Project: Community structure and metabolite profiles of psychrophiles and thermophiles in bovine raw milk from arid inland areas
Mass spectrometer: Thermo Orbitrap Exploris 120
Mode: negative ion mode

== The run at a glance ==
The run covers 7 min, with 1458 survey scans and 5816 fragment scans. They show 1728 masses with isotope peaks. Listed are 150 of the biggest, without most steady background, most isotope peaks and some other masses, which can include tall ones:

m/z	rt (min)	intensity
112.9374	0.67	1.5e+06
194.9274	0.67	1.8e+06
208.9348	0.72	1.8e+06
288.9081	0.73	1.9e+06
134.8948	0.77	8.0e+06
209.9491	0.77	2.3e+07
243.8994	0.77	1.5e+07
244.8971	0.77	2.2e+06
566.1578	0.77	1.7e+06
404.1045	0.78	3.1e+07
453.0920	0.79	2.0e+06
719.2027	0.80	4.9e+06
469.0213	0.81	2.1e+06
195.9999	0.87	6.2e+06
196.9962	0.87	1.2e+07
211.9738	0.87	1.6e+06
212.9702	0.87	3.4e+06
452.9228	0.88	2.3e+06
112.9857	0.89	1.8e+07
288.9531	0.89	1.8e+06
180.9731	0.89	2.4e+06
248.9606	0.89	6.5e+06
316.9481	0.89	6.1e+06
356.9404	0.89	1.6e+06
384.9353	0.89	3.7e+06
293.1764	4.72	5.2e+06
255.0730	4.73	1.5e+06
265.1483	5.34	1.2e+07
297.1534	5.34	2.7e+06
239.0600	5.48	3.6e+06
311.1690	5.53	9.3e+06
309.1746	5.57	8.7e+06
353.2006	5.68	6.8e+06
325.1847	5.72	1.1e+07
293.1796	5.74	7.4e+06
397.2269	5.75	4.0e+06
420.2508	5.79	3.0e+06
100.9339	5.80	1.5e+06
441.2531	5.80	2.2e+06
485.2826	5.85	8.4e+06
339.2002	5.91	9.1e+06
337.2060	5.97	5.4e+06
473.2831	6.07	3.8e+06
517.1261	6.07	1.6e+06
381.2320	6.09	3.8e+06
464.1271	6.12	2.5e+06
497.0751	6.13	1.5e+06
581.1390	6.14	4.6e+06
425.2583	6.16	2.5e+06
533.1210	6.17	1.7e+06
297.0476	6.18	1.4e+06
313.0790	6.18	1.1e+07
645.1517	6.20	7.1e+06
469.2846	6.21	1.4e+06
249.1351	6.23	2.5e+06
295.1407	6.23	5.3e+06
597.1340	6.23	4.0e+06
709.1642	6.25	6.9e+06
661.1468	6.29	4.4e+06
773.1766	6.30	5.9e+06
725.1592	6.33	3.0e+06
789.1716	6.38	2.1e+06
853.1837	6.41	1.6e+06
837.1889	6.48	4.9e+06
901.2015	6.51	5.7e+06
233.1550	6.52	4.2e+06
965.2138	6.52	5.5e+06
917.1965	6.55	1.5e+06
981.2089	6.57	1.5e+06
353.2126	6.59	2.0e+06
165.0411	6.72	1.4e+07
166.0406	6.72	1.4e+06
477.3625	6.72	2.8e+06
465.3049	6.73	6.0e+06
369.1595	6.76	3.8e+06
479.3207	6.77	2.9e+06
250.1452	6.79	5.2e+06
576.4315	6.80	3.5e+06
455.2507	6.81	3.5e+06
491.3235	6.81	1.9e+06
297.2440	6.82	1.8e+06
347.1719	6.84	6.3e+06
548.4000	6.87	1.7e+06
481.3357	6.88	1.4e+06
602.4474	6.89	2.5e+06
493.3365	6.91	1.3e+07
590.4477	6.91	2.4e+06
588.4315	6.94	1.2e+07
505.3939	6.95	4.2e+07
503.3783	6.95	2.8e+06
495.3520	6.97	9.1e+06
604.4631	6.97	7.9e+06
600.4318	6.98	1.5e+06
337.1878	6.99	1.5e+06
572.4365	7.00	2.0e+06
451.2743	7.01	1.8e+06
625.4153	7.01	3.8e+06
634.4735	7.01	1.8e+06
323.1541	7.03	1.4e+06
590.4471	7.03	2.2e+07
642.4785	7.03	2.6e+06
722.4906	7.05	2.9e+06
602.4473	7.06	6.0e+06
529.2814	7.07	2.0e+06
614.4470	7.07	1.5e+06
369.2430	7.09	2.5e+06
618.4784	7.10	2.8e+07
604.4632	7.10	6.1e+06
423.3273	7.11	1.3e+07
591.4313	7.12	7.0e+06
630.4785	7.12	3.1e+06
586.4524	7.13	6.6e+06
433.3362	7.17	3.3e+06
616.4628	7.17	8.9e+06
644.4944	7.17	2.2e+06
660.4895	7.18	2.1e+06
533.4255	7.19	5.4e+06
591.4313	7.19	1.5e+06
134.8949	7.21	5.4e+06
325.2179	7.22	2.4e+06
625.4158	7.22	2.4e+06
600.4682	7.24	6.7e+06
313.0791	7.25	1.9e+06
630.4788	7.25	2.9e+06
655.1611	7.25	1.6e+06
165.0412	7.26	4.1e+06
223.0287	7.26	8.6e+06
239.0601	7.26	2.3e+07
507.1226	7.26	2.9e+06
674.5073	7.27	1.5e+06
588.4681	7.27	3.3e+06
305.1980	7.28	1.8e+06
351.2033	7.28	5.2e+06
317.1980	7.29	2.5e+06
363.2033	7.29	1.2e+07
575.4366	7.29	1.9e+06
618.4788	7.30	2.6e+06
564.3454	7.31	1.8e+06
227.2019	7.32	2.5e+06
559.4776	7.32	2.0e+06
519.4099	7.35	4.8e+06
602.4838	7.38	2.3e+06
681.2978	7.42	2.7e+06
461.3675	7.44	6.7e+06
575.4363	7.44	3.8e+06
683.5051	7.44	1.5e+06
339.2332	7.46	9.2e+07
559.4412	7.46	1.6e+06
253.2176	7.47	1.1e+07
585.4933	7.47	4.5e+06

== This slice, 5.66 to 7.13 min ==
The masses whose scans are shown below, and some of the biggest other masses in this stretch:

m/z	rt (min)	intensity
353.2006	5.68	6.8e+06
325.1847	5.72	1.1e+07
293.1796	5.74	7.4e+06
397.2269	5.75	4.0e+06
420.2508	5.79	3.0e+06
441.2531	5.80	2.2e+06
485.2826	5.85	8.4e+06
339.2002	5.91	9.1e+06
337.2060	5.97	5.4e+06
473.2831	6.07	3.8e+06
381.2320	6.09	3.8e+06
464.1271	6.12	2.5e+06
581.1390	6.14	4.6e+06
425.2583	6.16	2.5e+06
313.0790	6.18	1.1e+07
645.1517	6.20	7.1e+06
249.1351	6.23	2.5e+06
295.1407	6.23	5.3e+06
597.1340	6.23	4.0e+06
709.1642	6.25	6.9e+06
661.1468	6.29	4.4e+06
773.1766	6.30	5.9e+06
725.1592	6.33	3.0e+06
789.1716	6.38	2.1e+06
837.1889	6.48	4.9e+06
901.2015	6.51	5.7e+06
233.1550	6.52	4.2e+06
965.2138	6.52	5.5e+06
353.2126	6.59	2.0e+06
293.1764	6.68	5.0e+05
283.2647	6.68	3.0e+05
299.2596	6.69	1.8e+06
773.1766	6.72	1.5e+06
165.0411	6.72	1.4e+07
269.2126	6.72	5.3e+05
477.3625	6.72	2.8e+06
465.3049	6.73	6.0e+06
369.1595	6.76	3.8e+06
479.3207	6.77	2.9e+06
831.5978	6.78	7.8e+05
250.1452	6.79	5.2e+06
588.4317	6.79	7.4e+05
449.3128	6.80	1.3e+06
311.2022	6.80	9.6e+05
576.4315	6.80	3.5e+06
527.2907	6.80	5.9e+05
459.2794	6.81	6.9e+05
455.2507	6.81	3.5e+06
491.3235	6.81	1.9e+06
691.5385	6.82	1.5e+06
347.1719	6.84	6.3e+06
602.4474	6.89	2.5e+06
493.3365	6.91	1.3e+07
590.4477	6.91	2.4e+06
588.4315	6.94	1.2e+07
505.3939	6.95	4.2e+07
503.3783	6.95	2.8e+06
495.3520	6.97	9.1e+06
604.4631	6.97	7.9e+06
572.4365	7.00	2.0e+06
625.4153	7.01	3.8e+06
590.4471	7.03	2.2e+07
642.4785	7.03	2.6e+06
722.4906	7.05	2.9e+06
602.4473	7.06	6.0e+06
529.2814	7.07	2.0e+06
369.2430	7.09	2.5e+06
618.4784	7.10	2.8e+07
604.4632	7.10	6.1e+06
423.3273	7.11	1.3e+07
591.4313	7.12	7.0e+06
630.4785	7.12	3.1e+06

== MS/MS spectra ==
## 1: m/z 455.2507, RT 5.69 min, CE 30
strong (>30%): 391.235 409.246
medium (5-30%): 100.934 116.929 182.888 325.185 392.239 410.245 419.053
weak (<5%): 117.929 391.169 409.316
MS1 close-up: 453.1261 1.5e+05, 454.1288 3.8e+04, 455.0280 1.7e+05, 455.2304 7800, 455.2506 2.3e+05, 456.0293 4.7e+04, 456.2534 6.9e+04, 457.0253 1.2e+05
Mass differences fit CH2O2 to 409.246, CH2O2 + H2O to 391.235. No confident formula. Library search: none.

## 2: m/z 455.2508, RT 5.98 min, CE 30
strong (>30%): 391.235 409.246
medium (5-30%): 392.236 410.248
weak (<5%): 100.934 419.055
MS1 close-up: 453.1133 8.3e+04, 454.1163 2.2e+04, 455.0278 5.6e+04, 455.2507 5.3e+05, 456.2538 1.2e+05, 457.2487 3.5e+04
Mass differences fit CH2O2 to 409.246, CH2O2 + H2O to 391.235. Tentative formulas, best first: C20H39O11- 0.85; C23H40N2O3PS- 0.13. Assuming C20H39O11-: fragments: 409.246 C19H37O9-, 391.235 C19H35O8-. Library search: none.

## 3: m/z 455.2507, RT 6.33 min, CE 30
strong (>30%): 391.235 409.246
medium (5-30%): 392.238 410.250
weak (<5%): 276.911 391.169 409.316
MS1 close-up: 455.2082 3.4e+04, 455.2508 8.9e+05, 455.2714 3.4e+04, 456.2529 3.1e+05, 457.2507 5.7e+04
Mass differences fit CH2O2 to 409.246, CH2O2 + H2O to 391.235. No confident formula. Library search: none.

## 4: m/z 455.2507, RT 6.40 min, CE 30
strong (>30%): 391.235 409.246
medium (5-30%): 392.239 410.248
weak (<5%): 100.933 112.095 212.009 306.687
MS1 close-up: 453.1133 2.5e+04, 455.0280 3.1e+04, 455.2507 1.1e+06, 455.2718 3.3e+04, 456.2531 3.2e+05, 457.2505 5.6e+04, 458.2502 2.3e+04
Mass differences fit CH2O2 to 409.246, CH2O2 + H2O to 391.235. No confident formula. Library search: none.

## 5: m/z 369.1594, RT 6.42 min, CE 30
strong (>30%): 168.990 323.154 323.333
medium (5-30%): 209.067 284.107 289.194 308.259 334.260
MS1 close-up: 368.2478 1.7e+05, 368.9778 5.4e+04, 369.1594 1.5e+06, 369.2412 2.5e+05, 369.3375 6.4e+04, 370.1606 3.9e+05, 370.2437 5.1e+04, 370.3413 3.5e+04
Mass differences fit CH2O2 to 323.154, HPO3 to 289.194. No confident formula. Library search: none.

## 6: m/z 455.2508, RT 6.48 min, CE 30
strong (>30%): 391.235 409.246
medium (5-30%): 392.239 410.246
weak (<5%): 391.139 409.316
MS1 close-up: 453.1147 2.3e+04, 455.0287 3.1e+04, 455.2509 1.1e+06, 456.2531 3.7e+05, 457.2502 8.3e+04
Mass differences fit CH2O2 to 409.246, CH2O2 + H2O to 391.235. No confident formula. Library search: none.

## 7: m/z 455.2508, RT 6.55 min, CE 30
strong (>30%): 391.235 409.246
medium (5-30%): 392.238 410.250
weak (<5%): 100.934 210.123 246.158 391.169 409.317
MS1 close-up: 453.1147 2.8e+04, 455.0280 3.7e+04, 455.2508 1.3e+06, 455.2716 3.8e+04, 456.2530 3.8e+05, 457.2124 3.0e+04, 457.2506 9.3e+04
Mass differences fit CH2O2 to 409.246, CH2O2 + H2O to 391.235. No confident formula. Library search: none.

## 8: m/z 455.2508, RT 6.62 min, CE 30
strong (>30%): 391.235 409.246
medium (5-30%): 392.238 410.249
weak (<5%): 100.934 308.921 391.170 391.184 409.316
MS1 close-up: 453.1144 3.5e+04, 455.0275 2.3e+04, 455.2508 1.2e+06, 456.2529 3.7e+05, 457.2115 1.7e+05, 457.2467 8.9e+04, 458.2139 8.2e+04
Mass differences fit CH2O2 to 409.246, CH2O2 + H2O to 391.235. No confident formula. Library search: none.

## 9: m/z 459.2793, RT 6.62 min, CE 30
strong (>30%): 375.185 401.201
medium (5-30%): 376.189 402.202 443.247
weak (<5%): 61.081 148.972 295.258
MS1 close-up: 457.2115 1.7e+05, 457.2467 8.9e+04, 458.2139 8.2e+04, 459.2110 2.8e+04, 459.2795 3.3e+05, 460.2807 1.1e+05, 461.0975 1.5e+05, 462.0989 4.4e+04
Tentative formulas, best first: C24H43O6S- 0.49. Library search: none.

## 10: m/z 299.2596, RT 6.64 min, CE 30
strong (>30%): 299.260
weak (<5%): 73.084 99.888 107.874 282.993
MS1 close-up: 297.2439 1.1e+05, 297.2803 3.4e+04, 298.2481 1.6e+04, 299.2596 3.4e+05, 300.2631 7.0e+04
Composition C18H35O3-; not identified further.

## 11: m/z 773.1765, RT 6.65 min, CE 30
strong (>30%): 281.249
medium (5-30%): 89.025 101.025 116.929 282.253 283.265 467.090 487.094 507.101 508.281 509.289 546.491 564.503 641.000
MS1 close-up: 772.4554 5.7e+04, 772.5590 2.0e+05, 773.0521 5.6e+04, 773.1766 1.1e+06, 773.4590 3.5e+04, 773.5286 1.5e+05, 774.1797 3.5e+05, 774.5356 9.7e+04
No confident formula. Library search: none.

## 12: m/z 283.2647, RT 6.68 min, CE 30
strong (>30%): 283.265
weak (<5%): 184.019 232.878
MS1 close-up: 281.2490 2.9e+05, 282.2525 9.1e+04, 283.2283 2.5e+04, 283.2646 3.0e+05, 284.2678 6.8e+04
Composition C18H35O2-; not identified further. This scan alone may not settle the call.

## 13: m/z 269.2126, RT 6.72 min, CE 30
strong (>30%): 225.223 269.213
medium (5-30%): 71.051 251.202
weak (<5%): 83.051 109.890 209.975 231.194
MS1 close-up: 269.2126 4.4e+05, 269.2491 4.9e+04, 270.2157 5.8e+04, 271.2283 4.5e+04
Composition C16H29O3-; not identified further. Class: Fatty Acyls.
Peak assignments:
- 269.213 precursor
- 251.202 C16H27O2- (loss of H2O)
- 225.223 C15H29O- (loss of CO2)
- 83.051 C5H7O-
- 71.051 C4H7O-

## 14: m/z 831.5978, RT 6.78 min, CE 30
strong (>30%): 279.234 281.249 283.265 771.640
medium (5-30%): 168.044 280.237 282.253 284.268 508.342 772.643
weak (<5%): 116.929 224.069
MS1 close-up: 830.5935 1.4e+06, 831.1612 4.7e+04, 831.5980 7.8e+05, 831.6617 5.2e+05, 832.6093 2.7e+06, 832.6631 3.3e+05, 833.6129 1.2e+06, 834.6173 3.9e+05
[M+HCOO]- of PC 36:2, C44H84NO8P. The selected precursor is its M+1 isotope peak.

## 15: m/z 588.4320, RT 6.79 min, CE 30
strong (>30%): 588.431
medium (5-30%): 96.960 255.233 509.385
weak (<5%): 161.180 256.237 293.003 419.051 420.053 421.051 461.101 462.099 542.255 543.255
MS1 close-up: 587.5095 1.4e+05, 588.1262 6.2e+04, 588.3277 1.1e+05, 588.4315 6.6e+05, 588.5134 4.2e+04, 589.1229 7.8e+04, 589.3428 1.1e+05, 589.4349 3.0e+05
Likely formula C32H63NO6S ([M-H]-, ion C32H62NO6S-). Class: Fatty Acyls. This scan alone may not settle the call.
Candidates for C32H63NO6S [M-H]-, with the chance of each:
- CC(C)CCCCCCCCCCCC(O)C(CS(=O)(=O)O)NC(=O)C(=O)CCCCCCCCCCC(C)C: 0.27
- CCCCCC=CCCCCCCC(O)C(=O)NC(CS(=O)(=O)O)C(O)CCCCCCCCCCCCCC: 0.22
- none of these: 0.51
Peak assignments:
- 588.431 precursor
- 509.385 C30H53O6-
- 255.233 C16H31O2-
- 96.960 HO4S-

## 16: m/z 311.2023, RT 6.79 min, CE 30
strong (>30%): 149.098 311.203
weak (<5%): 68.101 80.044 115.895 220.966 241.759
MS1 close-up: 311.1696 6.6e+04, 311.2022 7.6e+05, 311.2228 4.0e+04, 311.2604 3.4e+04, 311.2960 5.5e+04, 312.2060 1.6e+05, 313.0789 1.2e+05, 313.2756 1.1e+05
Likely formula C21H28O2 ([M-H]-, ion C21H27O2-). Class: Benzene and substituted derivatives.
Peak assignments:
- 311.203 precursor
- 149.098 C10H13O-

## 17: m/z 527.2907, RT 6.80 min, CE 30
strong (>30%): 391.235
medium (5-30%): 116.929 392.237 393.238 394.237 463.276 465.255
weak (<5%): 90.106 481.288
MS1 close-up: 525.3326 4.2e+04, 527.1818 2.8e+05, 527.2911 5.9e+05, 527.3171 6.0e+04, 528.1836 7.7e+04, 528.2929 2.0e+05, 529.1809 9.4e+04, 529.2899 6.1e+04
Tentative formulas, best first: C25H43N4O6S- 0.08. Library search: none.

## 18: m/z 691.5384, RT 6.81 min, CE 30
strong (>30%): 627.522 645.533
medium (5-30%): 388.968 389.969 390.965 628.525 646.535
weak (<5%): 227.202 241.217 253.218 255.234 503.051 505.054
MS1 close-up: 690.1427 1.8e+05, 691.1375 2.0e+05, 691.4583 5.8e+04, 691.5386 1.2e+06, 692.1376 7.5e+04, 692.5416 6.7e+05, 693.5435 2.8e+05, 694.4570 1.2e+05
Reads as inorganic or metal-containing ion.

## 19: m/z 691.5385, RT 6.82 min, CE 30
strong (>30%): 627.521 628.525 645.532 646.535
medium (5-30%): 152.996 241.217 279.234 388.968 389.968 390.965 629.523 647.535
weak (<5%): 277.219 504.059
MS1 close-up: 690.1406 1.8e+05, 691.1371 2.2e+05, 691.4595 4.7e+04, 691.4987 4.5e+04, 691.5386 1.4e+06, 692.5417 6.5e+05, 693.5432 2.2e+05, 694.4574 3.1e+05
Reads as inorganic or metal-containing ion.

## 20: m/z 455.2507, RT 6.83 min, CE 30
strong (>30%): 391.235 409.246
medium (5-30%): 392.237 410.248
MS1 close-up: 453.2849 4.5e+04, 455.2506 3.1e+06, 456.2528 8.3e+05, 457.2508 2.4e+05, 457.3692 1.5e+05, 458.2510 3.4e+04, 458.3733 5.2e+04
Mass differences fit CH2O2 to 409.246, CH2O2 + H2O to 391.235. No confident formula. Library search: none.

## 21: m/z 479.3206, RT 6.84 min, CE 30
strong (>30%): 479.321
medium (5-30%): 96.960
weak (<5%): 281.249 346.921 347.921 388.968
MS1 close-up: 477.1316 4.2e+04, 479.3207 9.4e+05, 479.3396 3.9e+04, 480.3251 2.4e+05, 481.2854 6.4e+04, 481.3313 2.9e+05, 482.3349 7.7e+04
Likely formula C28H48O4S ([M-H]-, ion C28H47O4S-).
Peak assignments:
- 479.321 precursor
- 281.249 C18H33O2-
- 96.960 HO4S-

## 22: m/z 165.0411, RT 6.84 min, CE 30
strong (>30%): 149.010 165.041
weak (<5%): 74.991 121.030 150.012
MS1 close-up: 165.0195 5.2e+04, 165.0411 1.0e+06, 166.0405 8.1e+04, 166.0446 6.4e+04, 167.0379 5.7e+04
Tentative formulas, best first: C6H13OS2- 0.31. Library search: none.

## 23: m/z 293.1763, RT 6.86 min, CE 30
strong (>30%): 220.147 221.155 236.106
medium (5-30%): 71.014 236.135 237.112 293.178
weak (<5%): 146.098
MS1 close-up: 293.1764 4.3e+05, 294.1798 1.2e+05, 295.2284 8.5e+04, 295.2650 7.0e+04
Likely formula C17H26O4 ([M-H]-, ion C17H25O4-).
Candidates for C17H26O4 [M-H]-, with the chance of each:
- CC(C)(C)C1=CC(O)(CCC(=O)O)C=C(C(C)(C)C)C1=O: 0.37
- CCOC(=O)C1=CC(O)(C(C)(C)C)C(=O)C(C(C)(C)C)=C1: 0.04
- (3,5-ditert-butyl-4-hydroxyphenyl) 3-hydroxypropanoate, CC(C)(C)c1cc(OC(=O)CCO)cc(C(C)(C)C)c1O: 0.04
- none of these: 0.55
Peak assignments:
- 293.178 precursor
- 236.106 C13H16O4-•
- 221.155 C14H21O2- (loss of C3H4O2)
- 220.147 C14H20O2-•
- 71.014 C3H3O2-

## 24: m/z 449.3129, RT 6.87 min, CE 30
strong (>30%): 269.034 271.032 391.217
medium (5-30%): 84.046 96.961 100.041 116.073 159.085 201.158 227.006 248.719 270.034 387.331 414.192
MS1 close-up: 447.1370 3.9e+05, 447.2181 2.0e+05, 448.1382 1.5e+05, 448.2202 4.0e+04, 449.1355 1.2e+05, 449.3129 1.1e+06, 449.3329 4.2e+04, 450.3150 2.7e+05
No confident formula. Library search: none.

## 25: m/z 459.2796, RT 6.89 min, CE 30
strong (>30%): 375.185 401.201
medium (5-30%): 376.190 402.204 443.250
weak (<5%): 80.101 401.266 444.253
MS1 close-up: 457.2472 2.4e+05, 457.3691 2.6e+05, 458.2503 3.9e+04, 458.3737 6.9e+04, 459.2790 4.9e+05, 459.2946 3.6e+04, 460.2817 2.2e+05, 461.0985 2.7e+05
Tentative formulas, best first: C24H43O6S- 0.49. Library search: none.

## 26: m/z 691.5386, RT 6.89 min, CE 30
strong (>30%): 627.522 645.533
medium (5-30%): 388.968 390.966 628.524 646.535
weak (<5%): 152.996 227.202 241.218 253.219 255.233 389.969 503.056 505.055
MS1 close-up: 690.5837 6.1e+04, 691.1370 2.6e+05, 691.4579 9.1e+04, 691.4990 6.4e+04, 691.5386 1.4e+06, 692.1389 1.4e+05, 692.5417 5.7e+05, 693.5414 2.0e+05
Reads as inorganic or metal-containing ion.

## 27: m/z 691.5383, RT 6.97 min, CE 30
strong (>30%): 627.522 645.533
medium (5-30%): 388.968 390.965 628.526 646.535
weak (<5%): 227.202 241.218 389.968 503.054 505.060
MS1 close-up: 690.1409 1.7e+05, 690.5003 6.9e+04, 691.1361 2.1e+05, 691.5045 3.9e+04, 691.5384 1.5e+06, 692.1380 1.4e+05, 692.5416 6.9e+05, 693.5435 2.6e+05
Reads as inorganic or metal-containing ion.

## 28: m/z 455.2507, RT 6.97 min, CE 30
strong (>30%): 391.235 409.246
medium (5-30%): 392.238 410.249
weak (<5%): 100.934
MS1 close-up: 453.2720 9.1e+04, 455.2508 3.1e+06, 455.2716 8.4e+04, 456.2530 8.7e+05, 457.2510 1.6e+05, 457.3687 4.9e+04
Mass differences fit CH2O2 to 409.246, CH2O2 + H2O to 391.235. No confident formula. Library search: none.

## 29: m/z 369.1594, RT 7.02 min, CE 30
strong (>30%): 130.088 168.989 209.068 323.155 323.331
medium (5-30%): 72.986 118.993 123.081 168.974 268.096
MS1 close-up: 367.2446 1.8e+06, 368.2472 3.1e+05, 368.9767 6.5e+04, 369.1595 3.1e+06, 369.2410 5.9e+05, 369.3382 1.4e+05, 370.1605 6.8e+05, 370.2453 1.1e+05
Mass differences fit CH2O2 to 323.155. No confident formula. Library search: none.

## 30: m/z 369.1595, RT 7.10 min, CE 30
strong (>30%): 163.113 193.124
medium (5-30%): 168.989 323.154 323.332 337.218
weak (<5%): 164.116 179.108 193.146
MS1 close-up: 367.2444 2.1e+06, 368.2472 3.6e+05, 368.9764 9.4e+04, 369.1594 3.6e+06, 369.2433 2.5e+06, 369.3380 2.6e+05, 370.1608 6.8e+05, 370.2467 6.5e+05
Tentative formulas, best first: C17H26N2O5P- 0.32. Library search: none.

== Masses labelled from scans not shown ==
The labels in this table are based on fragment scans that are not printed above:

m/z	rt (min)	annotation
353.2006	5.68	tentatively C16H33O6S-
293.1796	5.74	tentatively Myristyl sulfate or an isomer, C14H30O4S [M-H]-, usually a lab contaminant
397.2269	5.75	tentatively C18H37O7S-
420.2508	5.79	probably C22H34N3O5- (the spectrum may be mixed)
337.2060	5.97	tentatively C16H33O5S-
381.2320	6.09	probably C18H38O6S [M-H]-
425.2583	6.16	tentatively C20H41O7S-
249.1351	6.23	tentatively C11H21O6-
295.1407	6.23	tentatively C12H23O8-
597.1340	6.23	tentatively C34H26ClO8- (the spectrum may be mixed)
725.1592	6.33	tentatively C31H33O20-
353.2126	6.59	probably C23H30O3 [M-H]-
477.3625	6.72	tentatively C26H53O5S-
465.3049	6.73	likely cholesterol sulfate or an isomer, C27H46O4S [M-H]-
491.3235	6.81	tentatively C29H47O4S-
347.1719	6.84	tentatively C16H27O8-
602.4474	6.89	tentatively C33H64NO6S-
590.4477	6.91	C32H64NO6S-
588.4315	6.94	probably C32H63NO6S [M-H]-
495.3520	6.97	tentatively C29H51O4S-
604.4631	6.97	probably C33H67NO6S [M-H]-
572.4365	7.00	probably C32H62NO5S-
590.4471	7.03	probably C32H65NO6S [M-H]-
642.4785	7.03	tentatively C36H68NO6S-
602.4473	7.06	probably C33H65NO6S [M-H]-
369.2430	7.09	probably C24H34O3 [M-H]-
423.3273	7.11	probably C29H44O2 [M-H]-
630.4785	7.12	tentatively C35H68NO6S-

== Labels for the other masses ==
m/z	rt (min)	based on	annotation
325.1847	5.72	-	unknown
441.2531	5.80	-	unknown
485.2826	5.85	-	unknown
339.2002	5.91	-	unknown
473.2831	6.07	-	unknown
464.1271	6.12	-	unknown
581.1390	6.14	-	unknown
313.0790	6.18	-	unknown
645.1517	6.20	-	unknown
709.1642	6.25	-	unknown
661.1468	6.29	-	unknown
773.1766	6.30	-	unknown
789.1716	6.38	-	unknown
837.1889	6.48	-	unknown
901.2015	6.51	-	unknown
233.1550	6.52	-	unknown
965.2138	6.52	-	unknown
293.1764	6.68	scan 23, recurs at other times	probably C17H26O4 [M-H]- (perhaps background, or a peak's tail)
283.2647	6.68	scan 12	probably C18H35O2-
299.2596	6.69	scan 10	probably C18H35O3-
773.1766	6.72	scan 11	unknown
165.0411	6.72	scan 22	unknown
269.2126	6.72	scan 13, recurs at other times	C16H29O3- (perhaps background, or a peak's tail)
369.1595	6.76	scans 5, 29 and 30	unknown
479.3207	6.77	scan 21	probably C28H48O4S [M-H]-
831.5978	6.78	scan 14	perhaps an isotope peak of C45H85NO10P-
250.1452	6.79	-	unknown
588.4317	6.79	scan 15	probably C32H63NO6S [M-H]-
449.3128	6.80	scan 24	unknown
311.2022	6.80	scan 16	probably C21H28O2 [M-H]-
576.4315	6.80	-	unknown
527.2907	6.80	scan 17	unknown
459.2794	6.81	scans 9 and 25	unknown
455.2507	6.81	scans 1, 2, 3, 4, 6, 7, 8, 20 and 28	unknown
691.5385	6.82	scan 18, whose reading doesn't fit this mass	unknown
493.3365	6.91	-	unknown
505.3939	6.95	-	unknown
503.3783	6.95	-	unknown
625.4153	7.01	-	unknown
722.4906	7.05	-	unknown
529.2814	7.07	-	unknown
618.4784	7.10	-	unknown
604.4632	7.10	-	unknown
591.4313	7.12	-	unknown